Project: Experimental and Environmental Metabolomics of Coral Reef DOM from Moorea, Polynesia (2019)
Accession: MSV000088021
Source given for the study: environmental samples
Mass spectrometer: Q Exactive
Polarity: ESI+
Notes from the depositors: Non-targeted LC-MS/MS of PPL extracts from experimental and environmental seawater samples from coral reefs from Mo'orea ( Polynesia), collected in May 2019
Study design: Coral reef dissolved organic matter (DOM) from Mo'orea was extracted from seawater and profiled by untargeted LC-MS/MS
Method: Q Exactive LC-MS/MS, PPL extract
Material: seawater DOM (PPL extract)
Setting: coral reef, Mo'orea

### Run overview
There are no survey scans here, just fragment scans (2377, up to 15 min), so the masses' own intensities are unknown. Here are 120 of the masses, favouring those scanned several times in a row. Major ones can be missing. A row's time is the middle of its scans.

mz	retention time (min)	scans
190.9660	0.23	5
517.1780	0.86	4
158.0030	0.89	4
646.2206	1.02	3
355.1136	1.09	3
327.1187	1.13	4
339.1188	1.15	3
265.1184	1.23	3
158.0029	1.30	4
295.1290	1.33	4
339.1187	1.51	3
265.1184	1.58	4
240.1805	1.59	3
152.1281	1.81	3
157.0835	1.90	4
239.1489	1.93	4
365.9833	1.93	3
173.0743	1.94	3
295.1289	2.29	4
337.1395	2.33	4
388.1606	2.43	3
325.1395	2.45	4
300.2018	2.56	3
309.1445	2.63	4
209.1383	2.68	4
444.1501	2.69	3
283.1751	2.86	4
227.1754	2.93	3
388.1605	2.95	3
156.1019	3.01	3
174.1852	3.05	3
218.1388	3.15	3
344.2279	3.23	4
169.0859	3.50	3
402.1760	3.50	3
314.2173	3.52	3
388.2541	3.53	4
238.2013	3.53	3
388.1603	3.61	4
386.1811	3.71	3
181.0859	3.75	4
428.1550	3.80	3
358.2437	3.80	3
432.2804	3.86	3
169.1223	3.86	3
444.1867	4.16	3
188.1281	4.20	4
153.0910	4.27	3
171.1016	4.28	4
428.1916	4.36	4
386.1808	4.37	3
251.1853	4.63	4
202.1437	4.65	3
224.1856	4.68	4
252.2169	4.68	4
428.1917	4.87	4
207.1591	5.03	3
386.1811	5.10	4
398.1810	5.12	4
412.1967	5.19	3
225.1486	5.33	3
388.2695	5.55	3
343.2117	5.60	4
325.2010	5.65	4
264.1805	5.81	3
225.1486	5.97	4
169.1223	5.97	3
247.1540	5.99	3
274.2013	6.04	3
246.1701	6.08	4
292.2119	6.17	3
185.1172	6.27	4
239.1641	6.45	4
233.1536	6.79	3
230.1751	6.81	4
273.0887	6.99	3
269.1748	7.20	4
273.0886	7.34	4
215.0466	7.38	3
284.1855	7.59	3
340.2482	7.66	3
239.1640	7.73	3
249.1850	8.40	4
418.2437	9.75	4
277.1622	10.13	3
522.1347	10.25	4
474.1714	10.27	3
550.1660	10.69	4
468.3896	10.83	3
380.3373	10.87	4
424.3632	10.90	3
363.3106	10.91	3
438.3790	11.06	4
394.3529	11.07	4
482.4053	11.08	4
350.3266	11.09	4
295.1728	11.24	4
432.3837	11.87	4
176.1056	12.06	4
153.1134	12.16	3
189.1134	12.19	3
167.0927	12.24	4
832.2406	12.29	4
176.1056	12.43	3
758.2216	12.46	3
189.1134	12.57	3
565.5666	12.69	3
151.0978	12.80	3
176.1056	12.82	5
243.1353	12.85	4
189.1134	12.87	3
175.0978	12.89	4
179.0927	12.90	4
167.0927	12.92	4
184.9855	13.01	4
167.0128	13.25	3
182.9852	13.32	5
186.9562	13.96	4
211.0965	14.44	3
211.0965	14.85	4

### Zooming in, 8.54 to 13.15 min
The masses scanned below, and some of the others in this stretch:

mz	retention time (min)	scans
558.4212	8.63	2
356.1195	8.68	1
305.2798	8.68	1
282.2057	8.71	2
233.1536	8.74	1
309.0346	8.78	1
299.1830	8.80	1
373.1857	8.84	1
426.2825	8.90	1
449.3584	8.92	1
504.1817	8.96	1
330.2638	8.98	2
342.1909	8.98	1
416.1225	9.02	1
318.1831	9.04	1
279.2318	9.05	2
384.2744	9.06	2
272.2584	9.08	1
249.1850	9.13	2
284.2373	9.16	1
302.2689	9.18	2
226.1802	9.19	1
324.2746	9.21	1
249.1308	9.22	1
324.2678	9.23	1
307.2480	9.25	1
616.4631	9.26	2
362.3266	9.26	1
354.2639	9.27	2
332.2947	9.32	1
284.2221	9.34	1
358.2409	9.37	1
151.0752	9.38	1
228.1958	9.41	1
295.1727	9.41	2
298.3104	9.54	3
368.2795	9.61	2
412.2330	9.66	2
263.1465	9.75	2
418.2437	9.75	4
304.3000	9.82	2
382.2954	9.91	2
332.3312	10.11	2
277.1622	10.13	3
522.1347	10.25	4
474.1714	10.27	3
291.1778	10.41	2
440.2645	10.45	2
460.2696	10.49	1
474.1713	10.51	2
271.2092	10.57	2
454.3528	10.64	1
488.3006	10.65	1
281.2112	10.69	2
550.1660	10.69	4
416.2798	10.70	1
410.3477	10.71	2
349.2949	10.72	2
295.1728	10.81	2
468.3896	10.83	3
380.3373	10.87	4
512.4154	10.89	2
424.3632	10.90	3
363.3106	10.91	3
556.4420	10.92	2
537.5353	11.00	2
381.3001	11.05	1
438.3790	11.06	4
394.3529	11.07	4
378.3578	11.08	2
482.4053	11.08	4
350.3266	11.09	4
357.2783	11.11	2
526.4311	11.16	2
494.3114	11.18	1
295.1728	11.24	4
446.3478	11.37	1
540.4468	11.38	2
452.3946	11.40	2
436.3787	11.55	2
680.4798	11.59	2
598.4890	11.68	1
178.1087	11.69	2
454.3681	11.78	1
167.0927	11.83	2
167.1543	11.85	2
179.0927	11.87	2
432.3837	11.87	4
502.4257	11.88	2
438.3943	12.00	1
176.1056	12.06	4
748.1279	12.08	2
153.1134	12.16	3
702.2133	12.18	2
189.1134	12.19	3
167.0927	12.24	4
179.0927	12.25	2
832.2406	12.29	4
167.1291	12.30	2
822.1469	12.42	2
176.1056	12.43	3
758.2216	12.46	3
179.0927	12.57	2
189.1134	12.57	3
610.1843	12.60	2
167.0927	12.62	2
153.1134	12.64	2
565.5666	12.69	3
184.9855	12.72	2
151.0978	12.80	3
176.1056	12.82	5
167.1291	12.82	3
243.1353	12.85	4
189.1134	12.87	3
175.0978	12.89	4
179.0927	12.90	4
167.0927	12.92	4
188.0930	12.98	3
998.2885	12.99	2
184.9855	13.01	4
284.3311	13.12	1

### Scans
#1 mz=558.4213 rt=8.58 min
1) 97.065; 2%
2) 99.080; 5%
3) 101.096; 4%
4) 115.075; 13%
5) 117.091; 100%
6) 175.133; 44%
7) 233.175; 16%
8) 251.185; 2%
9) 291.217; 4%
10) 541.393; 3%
Tentatively PPG (9), CC(O)COC(C)COC(C)COC(C)COC(C)COC(C)COC(C)COC(C)COC(C)CO (C27H56O10, [M+NH4]+). Confidence 0.67. Class: Organooxygen compounds.
Peak assignments: 99.080: C6H11O+ | 115.075: C6H11O2+ | 117.091: C6H13O2+ | 175.133: C9H19O3+ | 233.175: C12H25O4+
Chance of each structure for C27H56O10 [M+NH4]+: PPG (9), CC(O)COC(C)COC(C)COC(C)COC(C)COC(C)COC(C)COC(C)COC(C)CO 0.67 | something else 0.33

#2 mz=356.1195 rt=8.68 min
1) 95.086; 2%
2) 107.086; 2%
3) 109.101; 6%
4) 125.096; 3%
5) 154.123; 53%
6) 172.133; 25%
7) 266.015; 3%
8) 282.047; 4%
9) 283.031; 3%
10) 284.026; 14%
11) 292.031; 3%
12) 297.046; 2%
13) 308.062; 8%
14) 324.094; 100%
Mass differences fit CH4O to 324.094. By mass alone: 154.123 C9H16NO+, 109.101 C8H13+. Ranked ion formulas (unconfirmed): C16H23ClN3O2S+ 0.22; C13H26NO6S2+ 0.13. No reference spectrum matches.

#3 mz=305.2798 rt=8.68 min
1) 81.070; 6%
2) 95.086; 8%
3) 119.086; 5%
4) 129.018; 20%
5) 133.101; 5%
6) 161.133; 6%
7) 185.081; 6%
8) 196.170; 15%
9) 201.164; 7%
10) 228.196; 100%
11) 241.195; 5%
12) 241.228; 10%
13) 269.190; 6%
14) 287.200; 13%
By mass alone: 95.086 C7H11+, 81.070 C6H9+. Ranked ion formulas (unconfirmed): C16H37N2O3+ 0.09. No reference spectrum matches.

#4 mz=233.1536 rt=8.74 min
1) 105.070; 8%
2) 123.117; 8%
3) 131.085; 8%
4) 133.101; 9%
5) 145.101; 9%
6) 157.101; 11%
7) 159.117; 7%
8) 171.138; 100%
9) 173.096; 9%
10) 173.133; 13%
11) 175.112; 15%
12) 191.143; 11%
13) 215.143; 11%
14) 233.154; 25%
Ion formula C15H21O2+; adduct and structure open.

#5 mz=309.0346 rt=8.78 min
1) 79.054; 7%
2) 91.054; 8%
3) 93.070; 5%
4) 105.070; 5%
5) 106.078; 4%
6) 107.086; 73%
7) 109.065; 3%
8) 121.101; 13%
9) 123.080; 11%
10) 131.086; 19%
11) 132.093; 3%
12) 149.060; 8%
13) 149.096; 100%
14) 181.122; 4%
By mass alone: 107.086 C8H11+, 93.070 C7H9+, 91.054 C7H7+, 79.054 C6H7+. Ranked ion formulas (unconfirmed): C12H14BrN4O+ 0.43; C15H14ClO3S+ 0.25. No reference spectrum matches.

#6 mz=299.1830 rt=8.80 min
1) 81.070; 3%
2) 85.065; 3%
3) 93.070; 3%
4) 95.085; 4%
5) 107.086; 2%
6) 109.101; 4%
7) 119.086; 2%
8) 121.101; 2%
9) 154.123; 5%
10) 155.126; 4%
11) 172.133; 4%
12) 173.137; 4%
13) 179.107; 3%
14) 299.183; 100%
Ion C14H28NaO5+, likely [M+Na]+ of C14H28O5; structure open. Another ion of the same compound would help confirm this. Confidence 0.91.
Peak assignments: 81.070: C6H9+ | 85.065: C5H9O+ | 93.070: C7H9+ | 95.085: C7H11+ | 107.086: C8H11+ | 109.101: C8H13+ | 119.086: C9H11+ | 121.101: C9H13+ | 179.107: C11H15O2+ | 299.183: C14H28NaO5+ (precursor)

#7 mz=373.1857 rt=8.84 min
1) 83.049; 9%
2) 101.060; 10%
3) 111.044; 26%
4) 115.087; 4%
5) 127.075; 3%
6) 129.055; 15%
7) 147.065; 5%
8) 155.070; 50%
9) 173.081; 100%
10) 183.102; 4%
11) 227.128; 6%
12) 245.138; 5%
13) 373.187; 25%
Ion C18H29O8+, likely [M+H]+ of C18H28O8; structure open. Confidence 0.87.
Peak assignments: 83.049: C5H7O+ | 101.060: C5H9O2+ | 111.044: C6H7O2+ | 129.055: C6H9O3+ | 147.065: C6H11O4+ | 155.070: C8H11O3+ | 173.081: C8H13O4+ | 227.128: C12H19O4+ | 245.138: C12H21O5+ | 373.187: C18H29O8+ (precursor)
Chance of each structure for C18H28O8 [M+H]+: O=C1CCCCC(=O)OCCOC(=O)CCCCC(=O)OCCCCO1 (in silico) 0.12 | O=C1CCCCC(=O)OCCCCOC(=O)CCC(=O)OCCCCO1 (in silico) 0.03 | something else 0.85

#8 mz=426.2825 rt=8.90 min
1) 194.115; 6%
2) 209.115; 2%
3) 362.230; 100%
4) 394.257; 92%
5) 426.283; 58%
Best ion formula, uncertain: C21H41NNaO6+. Confidence 0.55.
Peak assignments: 194.115: C9H17NNaO2+ | 394.257: C20H37NNaO5+ | 426.283: C21H41NNaO6+ (precursor)

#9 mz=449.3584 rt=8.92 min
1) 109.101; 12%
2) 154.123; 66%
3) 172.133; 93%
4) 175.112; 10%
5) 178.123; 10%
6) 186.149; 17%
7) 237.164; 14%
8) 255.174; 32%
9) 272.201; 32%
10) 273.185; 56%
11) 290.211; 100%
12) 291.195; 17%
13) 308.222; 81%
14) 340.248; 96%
By mass alone: 172.133 C9H18NO2+, 154.123 C9H16NO+, 109.101 C8H13+. No confident formula. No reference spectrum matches.

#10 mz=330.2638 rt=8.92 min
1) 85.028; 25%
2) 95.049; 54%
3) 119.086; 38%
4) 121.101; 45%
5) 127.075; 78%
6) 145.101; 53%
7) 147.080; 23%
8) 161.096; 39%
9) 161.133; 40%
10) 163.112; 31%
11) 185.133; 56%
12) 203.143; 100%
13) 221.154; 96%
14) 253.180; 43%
Ion C18H36NO4+, likely [M+NH4]+ of C18H32O4; structure open. A better scan would help confirm this. Confidence 0.84.
Peak assignments: 85.028: C4H5O2+ | 95.049: C6H7O+ | 119.086: C9H11+ | 121.101: C9H13+ | 127.075: C7H11O2+ | 145.101: C11H13+ | 147.080: C10H11O+ | 161.096: C11H13O+ | 161.133: C12H17+ | 163.112: C11H15O+ | 253.180: C15H25O3+

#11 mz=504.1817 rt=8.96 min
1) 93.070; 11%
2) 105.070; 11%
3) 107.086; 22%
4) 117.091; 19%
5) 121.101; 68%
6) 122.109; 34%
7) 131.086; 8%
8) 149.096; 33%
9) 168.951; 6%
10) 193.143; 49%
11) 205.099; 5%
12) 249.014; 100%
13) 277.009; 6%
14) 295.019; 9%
By mass alone: 149.096 C10H13O+, 131.086 C10H11+, 121.101 C9H13+, 117.091 C6H13O2+, 107.086 C8H11+, 105.070 C8H9+, 93.070 C7H9+. Ranked ion formulas (unconfirmed): C22H35NO8PS+ 0.08. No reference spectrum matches.

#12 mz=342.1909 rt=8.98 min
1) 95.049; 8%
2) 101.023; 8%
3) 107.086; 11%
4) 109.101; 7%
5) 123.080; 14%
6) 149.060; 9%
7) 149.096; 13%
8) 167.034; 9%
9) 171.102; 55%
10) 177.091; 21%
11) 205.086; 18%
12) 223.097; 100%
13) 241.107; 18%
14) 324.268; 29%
Ion C17H28NO6+, likely [M+NH4]+ of C17H24O6; structure open. Confidence 0.89.
Peak assignments: 95.049: C6H7O+ | 101.023: C4H5O3+ | 107.086: C8H11+ | 109.101: C8H13+ | 123.080: C8H11O+ | 149.060: C9H9O2+ | 149.096: C10H13O+ | 167.034: C8H7O4+ | 171.102: C9H15O3+ | 177.091: C11H13O2+ | 223.097: C12H15O4+ | 241.107: C12H17O5+

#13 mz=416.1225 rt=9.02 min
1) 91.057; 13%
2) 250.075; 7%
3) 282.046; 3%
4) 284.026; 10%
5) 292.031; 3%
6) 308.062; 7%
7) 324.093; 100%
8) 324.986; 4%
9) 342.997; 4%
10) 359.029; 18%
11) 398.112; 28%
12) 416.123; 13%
Mass differences fit H2O to 398.112. Ranked ion formulas (unconfirmed): C14H26NO11S+ 0.14. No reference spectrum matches.

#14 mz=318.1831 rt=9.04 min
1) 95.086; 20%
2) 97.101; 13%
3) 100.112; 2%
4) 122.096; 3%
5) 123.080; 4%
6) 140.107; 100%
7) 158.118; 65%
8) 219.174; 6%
By mass alone: 158.118 C8H16NO2+, 140.107 C8H14NO+, 97.101 C7H13+, 95.086 C7H11+. Ranked ion formulas (unconfirmed): C15H29NO4P+ 0.13. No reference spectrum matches.

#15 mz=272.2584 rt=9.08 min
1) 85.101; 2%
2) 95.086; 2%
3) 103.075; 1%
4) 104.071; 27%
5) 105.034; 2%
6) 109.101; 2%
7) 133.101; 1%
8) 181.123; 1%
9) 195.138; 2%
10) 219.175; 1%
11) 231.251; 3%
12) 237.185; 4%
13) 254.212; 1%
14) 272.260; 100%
Ion C16H34NO2+, likely [M+H]+ of C16H33NO2; structure open. Confidence 0.77.
Peak assignments: 85.101: C6H13+ | 95.086: C7H11+ | 103.075: C5H11O2+ | 104.071: C4H10NO2+ | 109.101: C8H13+ | 133.101: C10H13+ | 272.260: C16H34NO2+ (precursor)

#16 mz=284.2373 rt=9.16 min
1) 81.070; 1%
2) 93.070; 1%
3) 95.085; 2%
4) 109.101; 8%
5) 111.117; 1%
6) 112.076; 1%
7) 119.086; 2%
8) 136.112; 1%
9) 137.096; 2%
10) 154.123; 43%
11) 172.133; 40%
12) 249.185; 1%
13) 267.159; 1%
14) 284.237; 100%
Best ion formula, uncertain: C20H30N+. The call may need more than this one scan.

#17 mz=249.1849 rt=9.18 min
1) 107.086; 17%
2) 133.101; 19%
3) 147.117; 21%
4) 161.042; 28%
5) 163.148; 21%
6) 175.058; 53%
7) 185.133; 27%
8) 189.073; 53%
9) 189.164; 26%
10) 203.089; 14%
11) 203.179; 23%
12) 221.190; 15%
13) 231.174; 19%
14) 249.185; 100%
Ion formula C16H25O2+; adduct and structure open. Confidence 1.00.
Peak assignments: 107.086: C8H11+ | 133.101: C10H13+ | 147.117: C11H15+ | 163.148: C12H19+ | 185.133: C14H17+ | 189.164: C14H21+ | 203.179: C15H23+ | 221.190: C15H25O+ | 231.174: C16H23O+ | 249.185: C16H25O2+ (precursor)

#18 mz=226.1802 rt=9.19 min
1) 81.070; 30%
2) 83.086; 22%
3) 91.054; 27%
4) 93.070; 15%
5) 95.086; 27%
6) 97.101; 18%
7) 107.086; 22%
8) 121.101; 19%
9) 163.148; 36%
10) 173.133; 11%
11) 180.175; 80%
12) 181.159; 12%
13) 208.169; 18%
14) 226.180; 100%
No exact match. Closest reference: Brassylic acid, O=C(O)CCCCCCCCCCCC(=O)O ([M+H-H2O]+ 227.1642), shifted by -0.9840 (+HN -O). (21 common, 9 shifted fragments) Ion formula C13H24NO2+. Suggests O replaced by NH (such as acid to amide). Treat the relationship as a lead only.
Peak assignments: 81.070: C6H9+ | 83.086: C6H11+ | 91.054: C7H7+ | 93.070: C7H9+ | 95.086: C7H11+ | 97.101: C7H13+ | 107.086: C8H11+ | 121.101: C9H13+ | 163.148: C12H19+ | 173.133: C13H17+ | 180.175: C12H22N+ | 181.159: C12H21O+ | 208.169: C13H22NO+ | 226.180: C13H24NO2+ (precursor)

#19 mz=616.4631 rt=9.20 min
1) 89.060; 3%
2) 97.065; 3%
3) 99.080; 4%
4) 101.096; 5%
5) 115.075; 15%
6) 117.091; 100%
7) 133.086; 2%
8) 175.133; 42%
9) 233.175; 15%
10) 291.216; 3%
PPG (10), CC(O)COC(C)COC(C)COC(C)COC(C)COC(C)COC(C)COC(C)COC(C)COC(C)CO or a close isomer (C30H62O11, [M+NH4]+). Confidence 0.95. Class: Organooxygen compounds.
Peak assignments: 99.080: C6H11O+ | 101.096: C6H13O+ | 115.075: C6H11O2+ | 117.091: C6H13O2+ | 175.133: C9H19O3+ | 233.175: C12H25O4+
Chance of each structure for C30H62O11 [M+NH4]+: PPG (10), CC(O)COC(C)COC(C)COC(C)COC(C)COC(C)COC(C)COC(C)COC(C)COC(C)CO 0.48 | CC(O)COC(C)COC(C)COC(C)COC(C)COCC(C)OCC(C)OCC(C)OCC(C)OCC(C)O 0.10 | something else 0.42

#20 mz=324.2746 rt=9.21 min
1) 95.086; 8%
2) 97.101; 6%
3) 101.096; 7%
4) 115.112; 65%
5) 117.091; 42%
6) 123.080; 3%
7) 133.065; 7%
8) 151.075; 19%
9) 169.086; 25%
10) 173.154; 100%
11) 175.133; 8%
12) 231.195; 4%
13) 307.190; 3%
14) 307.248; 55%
Mass differences fit NH3 to 307.248. By mass alone: 117.091 C6H13O2+, 115.112 C7H15O+, 101.096 C6H13O+, 97.101 C7H13+, 95.086 C7H11+. No confident formula. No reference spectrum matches.

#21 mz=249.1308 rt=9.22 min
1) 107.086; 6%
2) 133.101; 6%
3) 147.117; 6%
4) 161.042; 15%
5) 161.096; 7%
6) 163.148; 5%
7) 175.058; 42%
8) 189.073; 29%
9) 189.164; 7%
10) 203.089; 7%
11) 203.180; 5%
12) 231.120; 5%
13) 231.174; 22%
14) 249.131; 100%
Ion formula C15H21OS+; adduct and structure open. Confidence 0.91.
Peak assignments: 107.086: C8H11+ | 133.101: C10H13+ | 147.117: C11H15+ | 161.042: C10H9S+ | 161.096: C11H13O+ | 163.148: C12H19+ | 175.058: C11H11S+ | 189.073: C12H13S+ | 189.164: C14H21+ | 203.089: C13H15S+ | 231.120: C15H19S+ | 249.131: C15H21OS+ (precursor)

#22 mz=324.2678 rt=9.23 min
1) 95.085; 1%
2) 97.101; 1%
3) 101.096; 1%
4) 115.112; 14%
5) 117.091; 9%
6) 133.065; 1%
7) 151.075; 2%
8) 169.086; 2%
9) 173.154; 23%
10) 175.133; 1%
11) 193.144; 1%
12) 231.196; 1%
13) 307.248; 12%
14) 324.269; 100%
By mass alone: 117.091 C6H13O2+, 115.112 C7H15O+, 101.096 C6H13O+, 97.101 C7H13+, 95.085 C7H11+. No confident formula. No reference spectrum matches.

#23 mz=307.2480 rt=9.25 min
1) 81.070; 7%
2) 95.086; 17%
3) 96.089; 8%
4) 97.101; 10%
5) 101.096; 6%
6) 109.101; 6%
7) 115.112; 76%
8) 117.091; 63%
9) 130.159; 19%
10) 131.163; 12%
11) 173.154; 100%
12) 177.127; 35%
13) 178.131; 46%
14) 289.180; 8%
Ion C16H35O5+, likely [M+H]+ of C16H34O5; structure open. Confidence 0.90.
Peak assignments: 81.070: C6H9+ | 95.086: C7H11+ | 97.101: C7H13+ | 101.096: C6H13O+ | 109.101: C8H13+ | 115.112: C7H15O+ | 117.091: C6H13O2+ | 173.154: C10H21O2+
Chance of each structure for C16H34O5 [M+H]+: CCCCOCC(C)OCC(C)OCC(C)OCC(C)O 0.10 | 2-[2-[2-(2-butoxypropoxy)propoxy]propoxy]propan-1-ol, CCCCOC(C)COC(C)COC(C)COC(C)CO 0.04 | something else 0.86

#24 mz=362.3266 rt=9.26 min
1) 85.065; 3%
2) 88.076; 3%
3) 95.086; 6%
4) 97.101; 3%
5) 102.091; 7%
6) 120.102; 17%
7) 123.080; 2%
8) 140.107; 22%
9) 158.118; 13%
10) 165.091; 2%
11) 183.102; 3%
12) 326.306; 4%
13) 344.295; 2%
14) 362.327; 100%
Ion C20H44NO4+, likely [M]+ of C20H44NO4; structure open. Confidence 0.97.
Peak assignments: 85.065: C5H9O+ | 88.076: C4H10NO+ | 95.086: C7H11+ | 97.101: C7H13+ | 102.091: C5H12NO+ | 120.102: C5H14NO2+ | 123.080: C8H11O+ | 140.107: C8H14NO+ | 158.118: C8H16NO2+ | 326.306: C20H40NO2+ | 362.327: C20H44NO4+ (precursor)

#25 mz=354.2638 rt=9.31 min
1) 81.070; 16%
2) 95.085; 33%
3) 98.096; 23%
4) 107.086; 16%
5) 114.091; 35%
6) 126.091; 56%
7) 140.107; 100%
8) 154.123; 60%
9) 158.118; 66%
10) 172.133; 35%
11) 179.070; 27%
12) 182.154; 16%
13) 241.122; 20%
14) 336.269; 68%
Ion formula C20H36NO4+; adduct and structure open. Confidence 1.00.
Peak assignments: 81.070: C6H9+ | 95.085: C7H11+ | 107.086: C8H11+ | 154.123: C9H16NO+ | 158.118: C8H16NO2+ | 172.133: C9H18NO2+ | 179.070: C10H11O3+ | 182.154: C11H20NO+

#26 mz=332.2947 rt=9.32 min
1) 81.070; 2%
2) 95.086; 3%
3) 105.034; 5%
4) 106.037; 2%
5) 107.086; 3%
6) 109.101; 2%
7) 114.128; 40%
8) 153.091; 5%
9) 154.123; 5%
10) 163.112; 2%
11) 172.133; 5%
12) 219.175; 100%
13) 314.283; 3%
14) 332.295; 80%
Ion formula C22H38NO+; adduct and structure open. Confidence 1.00.
Peak assignments: 105.034: C7H5O+ | 114.128: C7H16N+ | 154.123: C9H16NO+ | 219.175: C15H23O+ | 332.295: C22H38NO+ (precursor)

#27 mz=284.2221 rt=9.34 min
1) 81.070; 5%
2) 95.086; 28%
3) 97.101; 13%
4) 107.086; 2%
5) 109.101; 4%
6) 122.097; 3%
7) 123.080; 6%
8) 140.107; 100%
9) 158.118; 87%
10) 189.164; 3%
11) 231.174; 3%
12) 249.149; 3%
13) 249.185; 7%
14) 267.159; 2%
Ion formula C16H30NO3+; adduct and structure open. Confidence 1.00.
Peak assignments: 81.070: C6H9+ | 95.086: C7H11+ | 97.101: C7H13+ | 109.101: C8H13+ | 123.080: C8H11O+ | 140.107: C8H14NO+ | 158.118: C8H16NO2+ | 249.185: C16H25O2+

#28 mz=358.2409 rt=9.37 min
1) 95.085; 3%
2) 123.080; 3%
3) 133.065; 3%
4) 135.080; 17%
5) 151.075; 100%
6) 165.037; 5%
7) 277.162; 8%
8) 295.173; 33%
Level 4: C19H35NO3S | [M+H]+.
Peak assignments: 135.080: C9H11O+ | 151.075: C9H11O2+ | 165.037: C9H9OS+ | 277.162: C17H25OS+ | 295.173: C17H27O2S+

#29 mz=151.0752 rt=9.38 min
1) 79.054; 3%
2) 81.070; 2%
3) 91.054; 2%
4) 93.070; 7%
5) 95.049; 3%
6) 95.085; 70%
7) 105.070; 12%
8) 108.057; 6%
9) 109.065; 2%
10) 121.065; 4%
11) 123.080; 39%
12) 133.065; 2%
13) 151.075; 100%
Ion formula C9H11O2+; adduct and structure open. Confidence 1.00.
Peak assignments: 79.054: C6H7+ | 93.070: C7H9+ | 95.049: C6H7O+ | 95.085: C7H11+ | 105.070: C8H9+ | 121.065: C8H9O+ | 123.080: C8H11O+ | 151.075: C9H11O2+ (precursor)

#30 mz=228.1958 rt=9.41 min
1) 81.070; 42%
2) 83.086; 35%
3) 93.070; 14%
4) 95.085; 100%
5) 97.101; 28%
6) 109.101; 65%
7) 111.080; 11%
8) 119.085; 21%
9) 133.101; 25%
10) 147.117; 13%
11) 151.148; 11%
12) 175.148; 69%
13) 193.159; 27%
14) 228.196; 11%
Ion formula C13H26NO2+; adduct and structure open. Confidence 1.00. Class: Fatty Acyls.
Peak assignments: 81.070: C6H9+ | 83.086: C6H11+ | 93.070: C7H9+ | 95.085: C7H11+ | 97.101: C7H13+ | 109.101: C8H13+ | 111.080: C7H11O+ | 119.085: C9H11+ | 133.101: C10H13+ | 147.117: C11H15+ | 151.148: C11H19+ | 175.148: C13H19+ | 193.159: C13H21O+ | 228.196: C13H26NO2+ (precursor)

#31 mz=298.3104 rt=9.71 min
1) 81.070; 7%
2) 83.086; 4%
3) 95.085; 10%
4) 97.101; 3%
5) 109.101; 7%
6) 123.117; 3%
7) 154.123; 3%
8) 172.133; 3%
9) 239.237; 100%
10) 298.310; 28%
Ion formula C19H40NO+; adduct and structure open. Confidence 1.00.
Peak assignments: 81.070: C6H9+ | 83.086: C6H11+ | 95.085: C7H11+ | 109.101: C8H13+ | 239.237: C16H31O+ | 298.310: C19H40NO+ (precursor)
Chance of each structure for C19H40NO [M]+: trimethyl(5-oxohexadecyl)azanium, CCCCCCCCCCCC(=O)CCCC[N+](C)(C)C 0.50 | something else 0.50

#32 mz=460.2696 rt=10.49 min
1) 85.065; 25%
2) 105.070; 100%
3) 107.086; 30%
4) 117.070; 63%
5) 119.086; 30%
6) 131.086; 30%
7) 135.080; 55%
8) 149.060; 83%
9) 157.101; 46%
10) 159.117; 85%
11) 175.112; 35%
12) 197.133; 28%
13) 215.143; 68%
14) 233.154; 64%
Ion C26H38NO6+, likely [M+NH4]+ of C26H34O6; structure open. Confidence 0.98.
Peak assignments: 85.065: C5H9O+ | 105.070: C8H9+ | 107.086: C8H11+ | 117.070: C9H9+ | 119.086: C9H11+ | 131.086: C10H11+ | 135.080: C9H11O+ | 149.060: C9H9O2+ | 157.101: C12H13+ | 159.117: C12H15+ | 175.112: C12H15O+ | 197.133: C15H17+ | 215.143: C15H19O+ | 233.154: C15H21O2+

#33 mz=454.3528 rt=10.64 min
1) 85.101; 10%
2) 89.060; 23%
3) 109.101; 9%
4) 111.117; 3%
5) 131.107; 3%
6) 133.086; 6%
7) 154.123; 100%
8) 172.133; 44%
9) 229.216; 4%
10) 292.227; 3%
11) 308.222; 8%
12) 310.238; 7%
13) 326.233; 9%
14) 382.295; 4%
Best ion formula, uncertain: C26H48NO5+. Confidence 0.80.
Peak assignments: 85.101: C6H13+ | 109.101: C8H13+ | 154.123: C9H16NO+ | 172.133: C9H18NO2+ | 308.222: C18H30NO3+ | 310.238: C18H32NO3+ | 326.233: C18H32NO4+

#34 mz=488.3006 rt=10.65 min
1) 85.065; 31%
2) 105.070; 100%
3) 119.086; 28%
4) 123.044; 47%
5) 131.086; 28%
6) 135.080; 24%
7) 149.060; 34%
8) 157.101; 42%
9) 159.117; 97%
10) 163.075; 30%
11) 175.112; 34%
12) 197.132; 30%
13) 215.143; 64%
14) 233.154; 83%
Ion C28H42NO6+, likely [M+NH4]+ of C28H38O6; structure open. Confidence 0.86.
Peak assignments: 85.065: C5H9O+ | 105.070: C8H9+ | 119.086: C9H11+ | 123.044: C7H7O2+ | 131.086: C10H11+ | 135.080: C9H11O+ | 149.060: C9H9O2+ | 157.101: C12H13+ | 159.117: C12H15+ | 163.075: C10H11O2+ | 175.112: C12H15O+ | 197.132: C15H17+ | 215.143: C15H19O+ | 233.154: C15H21O2+

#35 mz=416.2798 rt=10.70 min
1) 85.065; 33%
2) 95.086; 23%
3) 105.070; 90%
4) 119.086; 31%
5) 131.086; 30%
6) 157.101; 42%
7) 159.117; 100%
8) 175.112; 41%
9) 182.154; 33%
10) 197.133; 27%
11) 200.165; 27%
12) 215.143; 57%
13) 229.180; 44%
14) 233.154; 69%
Ion formula C25H38NO4+; adduct and structure open. Confidence 0.96.
Peak assignments: 85.065: C5H9O+ | 95.086: C7H11+ | 105.070: C8H9+ | 119.086: C9H11+ | 131.086: C10H11+ | 157.101: C12H13+ | 159.117: C12H15+ | 175.112: C12H15O+ | 182.154: C11H20NO+ | 197.133: C15H17+ | 200.165: C11H22NO2+ | 215.143: C15H19O+ | 229.180: C13H25O3+ | 233.154: C15H21O2+

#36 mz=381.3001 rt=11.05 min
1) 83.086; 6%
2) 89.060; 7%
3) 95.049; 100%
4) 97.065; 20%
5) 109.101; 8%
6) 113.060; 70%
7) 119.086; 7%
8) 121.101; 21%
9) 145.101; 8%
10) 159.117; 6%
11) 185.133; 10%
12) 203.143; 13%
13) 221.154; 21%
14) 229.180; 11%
Best ion formula, uncertain: C23H41O4+. Confidence 0.88.
Peak assignments: 83.086: C6H11+ | 95.049: C6H7O+ | 97.065: C6H9O+ | 109.101: C8H13+ | 113.060: C6H9O2+ | 119.086: C9H11+ | 121.101: C9H13+ | 145.101: C11H13+ | 159.117: C12H15+ | 185.133: C14H17+ | 203.143: C14H19O+ | 221.154: C14H21O2+ | 229.180: C13H25O3+

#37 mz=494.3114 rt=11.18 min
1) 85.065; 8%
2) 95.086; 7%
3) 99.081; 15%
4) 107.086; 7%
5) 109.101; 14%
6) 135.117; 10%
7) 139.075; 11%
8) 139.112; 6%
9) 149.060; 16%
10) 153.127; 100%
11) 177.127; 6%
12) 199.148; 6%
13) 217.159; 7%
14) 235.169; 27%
Ion formula C27H44NO7+; adduct and structure open. Confidence 0.98.
Peak assignments: 85.065: C5H9O+ | 95.086: C7H11+ | 99.081: C6H11O+ | 107.086: C8H11+ | 109.101: C8H13+ | 135.117: C10H15+ | 139.075: C8H11O2+ | 139.112: C9H15O+ | 149.060: C9H9O2+ | 153.127: C10H17O+ | 177.127: C12H17O+ | 199.148: C15H19+ | 217.159: C15H21O+ | 235.169: C15H23O2+

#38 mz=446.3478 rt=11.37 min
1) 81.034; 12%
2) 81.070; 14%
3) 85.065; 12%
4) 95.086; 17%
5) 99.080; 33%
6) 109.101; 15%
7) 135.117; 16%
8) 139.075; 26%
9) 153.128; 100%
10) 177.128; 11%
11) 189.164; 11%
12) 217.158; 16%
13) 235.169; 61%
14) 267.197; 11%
Ion C24H48NO6+, likely [M+NH4]+ of C24H44O6; structure open. Confidence 0.94.
Peak assignments: 81.034: C5H5O+ | 81.070: C6H9+ | 85.065: C5H9O+ | 95.086: C7H11+ | 99.080: C6H11O+ | 109.101: C8H13+ | 135.117: C10H15+ | 139.075: C8H11O2+ | 153.128: C10H17O+ | 177.128: C12H17O+ | 189.164: C14H21+ | 217.158: C15H21O+ | 235.169: C15H23O2+

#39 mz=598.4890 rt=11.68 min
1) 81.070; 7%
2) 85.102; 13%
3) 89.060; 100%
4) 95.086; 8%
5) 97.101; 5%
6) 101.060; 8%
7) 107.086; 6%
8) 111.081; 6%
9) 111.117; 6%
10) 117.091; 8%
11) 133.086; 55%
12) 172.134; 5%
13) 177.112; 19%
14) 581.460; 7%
Ion formula C31H68NO9+; adduct and structure open. Confidence 1.00.
Peak assignments: 81.070: C6H9+ | 85.102: C6H13+ | 95.086: C7H11+ | 97.101: C7H13+ | 101.060: C5H9O2+ | 107.086: C8H11+ | 111.081: C7H11O+ | 111.117: C8H15+ | 117.091: C6H13O2+ | 172.134: C9H18NO2+

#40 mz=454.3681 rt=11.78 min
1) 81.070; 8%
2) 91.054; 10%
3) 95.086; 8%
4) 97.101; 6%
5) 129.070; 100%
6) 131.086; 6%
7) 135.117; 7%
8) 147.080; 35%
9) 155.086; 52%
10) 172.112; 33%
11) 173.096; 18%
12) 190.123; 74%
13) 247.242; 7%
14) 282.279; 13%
Best ion formula, uncertain: C30H48NO2+. Confidence 0.75.
Peak assignments: 81.070: C6H9+ | 91.054: C7H7+ | 95.086: C7H11+ | 97.101: C7H13+ | 129.070: C10H9+ | 131.086: C10H11+ | 135.117: C10H15+ | 147.080: C10H11O+ | 155.086: C12H11+ | 172.112: C12H14N+ | 173.096: C12H13O+ | 190.123: C12H16NO+ | 247.242: C18H31+ | 282.279: C18H36NO+

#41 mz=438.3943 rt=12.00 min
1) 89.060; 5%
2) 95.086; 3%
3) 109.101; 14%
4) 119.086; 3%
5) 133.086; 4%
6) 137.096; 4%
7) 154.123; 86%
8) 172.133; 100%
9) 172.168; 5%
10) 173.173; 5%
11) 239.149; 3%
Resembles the [M+H]+ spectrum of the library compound (CCCCCCCCCCCCCCCCCC(=O)NCCCC(=O)O, m/z 370.3316); the precursor differs by +C5H8. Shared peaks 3, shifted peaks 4. Likely C27H51NO3, observed as [M+H]+. The link is tentative.
Peak assignments: 95.086: C7H11+ | 109.101: C8H13+ | 137.096: C9H13O+ | 154.123: C9H16NO+ | 172.133: C9H18NO2+

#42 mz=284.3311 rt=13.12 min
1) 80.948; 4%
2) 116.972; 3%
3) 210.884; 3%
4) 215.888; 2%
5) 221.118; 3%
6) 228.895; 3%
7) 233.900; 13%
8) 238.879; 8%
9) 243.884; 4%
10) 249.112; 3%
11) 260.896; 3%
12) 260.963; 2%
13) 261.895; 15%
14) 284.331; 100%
Best ion formula, uncertain: C19H42N+.

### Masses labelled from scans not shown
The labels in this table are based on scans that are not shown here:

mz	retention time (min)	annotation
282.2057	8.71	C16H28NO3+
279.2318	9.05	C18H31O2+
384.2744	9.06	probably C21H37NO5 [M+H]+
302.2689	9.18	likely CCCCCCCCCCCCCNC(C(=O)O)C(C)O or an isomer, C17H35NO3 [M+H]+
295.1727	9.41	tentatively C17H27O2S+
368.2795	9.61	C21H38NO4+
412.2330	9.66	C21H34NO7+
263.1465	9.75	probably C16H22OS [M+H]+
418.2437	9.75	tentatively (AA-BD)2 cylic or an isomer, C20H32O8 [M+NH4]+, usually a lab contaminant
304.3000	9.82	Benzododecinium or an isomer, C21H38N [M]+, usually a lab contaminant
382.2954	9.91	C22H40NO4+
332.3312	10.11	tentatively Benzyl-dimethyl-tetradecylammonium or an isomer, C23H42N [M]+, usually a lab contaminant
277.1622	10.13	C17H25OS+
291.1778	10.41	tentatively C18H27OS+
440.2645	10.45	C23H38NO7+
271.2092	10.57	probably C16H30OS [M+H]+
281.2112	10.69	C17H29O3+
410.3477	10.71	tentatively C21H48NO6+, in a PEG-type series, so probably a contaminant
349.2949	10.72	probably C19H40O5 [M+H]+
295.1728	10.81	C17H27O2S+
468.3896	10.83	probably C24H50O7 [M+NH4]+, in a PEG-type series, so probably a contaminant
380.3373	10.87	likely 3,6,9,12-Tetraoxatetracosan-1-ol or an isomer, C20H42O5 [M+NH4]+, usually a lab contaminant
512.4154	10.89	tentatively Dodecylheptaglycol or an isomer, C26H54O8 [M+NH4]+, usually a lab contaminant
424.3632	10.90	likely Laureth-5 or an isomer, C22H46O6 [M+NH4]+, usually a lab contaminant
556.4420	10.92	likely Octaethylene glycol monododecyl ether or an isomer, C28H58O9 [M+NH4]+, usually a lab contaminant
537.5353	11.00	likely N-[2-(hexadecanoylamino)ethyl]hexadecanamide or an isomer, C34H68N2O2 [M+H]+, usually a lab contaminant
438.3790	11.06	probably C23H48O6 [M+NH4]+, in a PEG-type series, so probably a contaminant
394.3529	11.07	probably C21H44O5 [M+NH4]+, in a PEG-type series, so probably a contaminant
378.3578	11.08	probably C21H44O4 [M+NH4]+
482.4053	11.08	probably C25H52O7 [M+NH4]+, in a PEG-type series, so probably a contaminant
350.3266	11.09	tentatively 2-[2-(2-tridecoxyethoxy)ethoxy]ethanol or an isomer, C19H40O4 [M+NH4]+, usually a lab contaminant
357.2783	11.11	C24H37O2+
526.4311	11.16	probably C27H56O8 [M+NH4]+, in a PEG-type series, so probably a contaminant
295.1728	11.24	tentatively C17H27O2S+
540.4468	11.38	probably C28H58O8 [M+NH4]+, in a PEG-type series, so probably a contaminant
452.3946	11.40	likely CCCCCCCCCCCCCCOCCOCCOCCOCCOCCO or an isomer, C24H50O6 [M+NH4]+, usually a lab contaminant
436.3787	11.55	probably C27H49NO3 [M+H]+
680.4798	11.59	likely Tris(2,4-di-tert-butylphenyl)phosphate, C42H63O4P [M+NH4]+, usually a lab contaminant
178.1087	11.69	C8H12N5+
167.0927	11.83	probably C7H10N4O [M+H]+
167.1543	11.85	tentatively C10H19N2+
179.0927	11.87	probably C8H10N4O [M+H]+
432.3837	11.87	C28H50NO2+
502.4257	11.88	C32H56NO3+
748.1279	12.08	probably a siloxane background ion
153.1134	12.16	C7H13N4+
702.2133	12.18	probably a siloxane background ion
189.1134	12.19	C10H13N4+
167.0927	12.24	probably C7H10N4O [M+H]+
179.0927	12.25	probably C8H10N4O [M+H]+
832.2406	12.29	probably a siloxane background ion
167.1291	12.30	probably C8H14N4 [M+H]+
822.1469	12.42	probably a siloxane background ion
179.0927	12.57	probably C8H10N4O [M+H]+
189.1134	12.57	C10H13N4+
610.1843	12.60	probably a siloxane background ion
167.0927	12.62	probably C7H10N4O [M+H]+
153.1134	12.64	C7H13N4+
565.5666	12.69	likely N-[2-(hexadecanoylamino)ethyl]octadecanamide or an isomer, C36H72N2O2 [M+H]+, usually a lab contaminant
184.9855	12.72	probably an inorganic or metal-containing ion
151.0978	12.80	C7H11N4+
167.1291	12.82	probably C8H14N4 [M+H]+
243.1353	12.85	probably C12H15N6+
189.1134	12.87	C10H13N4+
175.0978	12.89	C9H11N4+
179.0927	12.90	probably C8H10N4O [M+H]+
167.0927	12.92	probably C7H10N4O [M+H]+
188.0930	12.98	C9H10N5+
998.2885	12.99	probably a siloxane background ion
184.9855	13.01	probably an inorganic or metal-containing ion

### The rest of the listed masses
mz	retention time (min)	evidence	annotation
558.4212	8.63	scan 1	tentatively PPG (9), C27H56O10 [M+NH4]+, usually a lab contaminant
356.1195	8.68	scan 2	unknown
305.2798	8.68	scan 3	unknown
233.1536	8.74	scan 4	probably C15H21O2+
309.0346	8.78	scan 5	unknown
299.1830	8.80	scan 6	probably C14H28O5 [M+Na]+
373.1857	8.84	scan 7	probably C18H28O8 [M+H]+
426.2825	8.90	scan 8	tentatively C21H41NNaO6+
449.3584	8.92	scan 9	unknown
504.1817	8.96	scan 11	unknown
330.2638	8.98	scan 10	probably C18H32O4 [M+NH4]+
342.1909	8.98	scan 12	probably C17H24O6 [M+NH4]+
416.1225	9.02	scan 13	unknown
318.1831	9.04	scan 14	unknown
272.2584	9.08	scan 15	probably C16H33NO2 [M+H]+
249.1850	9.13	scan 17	C16H25O2+
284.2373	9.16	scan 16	tentatively C20H30N+
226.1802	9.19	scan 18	C13H24NO2+
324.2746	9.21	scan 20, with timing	probably [M+NH4]+ of the molecule that gives 307.2480 (C16H34O5)
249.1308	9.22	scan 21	C15H21OS+
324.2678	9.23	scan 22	unknown
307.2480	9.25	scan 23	probably C16H34O5 [M+H]+
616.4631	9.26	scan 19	PPG (10) or an isomer, C30H62O11 [M+NH4]+, usually a lab contaminant
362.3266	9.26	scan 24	probably C20H44NO4 [M]+
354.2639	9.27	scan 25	C20H36NO4+
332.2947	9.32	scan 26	C22H38NO+
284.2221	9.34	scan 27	C16H30NO3+
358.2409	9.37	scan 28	probably C19H35NO3S [M+H]+
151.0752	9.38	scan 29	C9H11O2+
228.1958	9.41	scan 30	C13H26NO2+
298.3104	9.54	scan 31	C19H40NO+
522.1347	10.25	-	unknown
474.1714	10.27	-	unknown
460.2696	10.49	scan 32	probably C26H34O6 [M+NH4]+
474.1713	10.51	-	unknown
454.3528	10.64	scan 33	tentatively C26H48NO5+
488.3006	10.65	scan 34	probably C28H38O6 [M+NH4]+
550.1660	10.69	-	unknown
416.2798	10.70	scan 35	C25H38NO4+
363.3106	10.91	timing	probably [M+H]+ of the molecule that gives 380.3373 (likely 3,6,9,12-Tetraoxatetracosan-1-ol or an isomer), usually a lab contaminant
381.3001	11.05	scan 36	tentatively C23H41O4+
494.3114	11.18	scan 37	C27H44NO7+
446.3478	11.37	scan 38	probably C24H44O6 [M+NH4]+
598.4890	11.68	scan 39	C31H68NO9+, in a PEG-type series, so probably a contaminant
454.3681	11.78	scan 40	tentatively C30H48NO2+
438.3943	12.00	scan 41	probably C27H51NO3 [M+H]+
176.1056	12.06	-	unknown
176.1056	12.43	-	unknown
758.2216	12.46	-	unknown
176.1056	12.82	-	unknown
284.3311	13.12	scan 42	tentatively C19H42N+

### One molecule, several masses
- At 9.25 min, 2 masses probably come from one molecule, C16H34O5: 307.2480 [M+H]+ and 324.2746 [M+NH4]+.
- At 10.87 min, 2 masses probably come from one molecule, likely 3,6,9,12-Tetraoxatetracosan-1-ol or an isomer (C20H42O5), usually a lab contaminant: 380.3373 [M+NH4]+ and 363.3106 [M+H]+.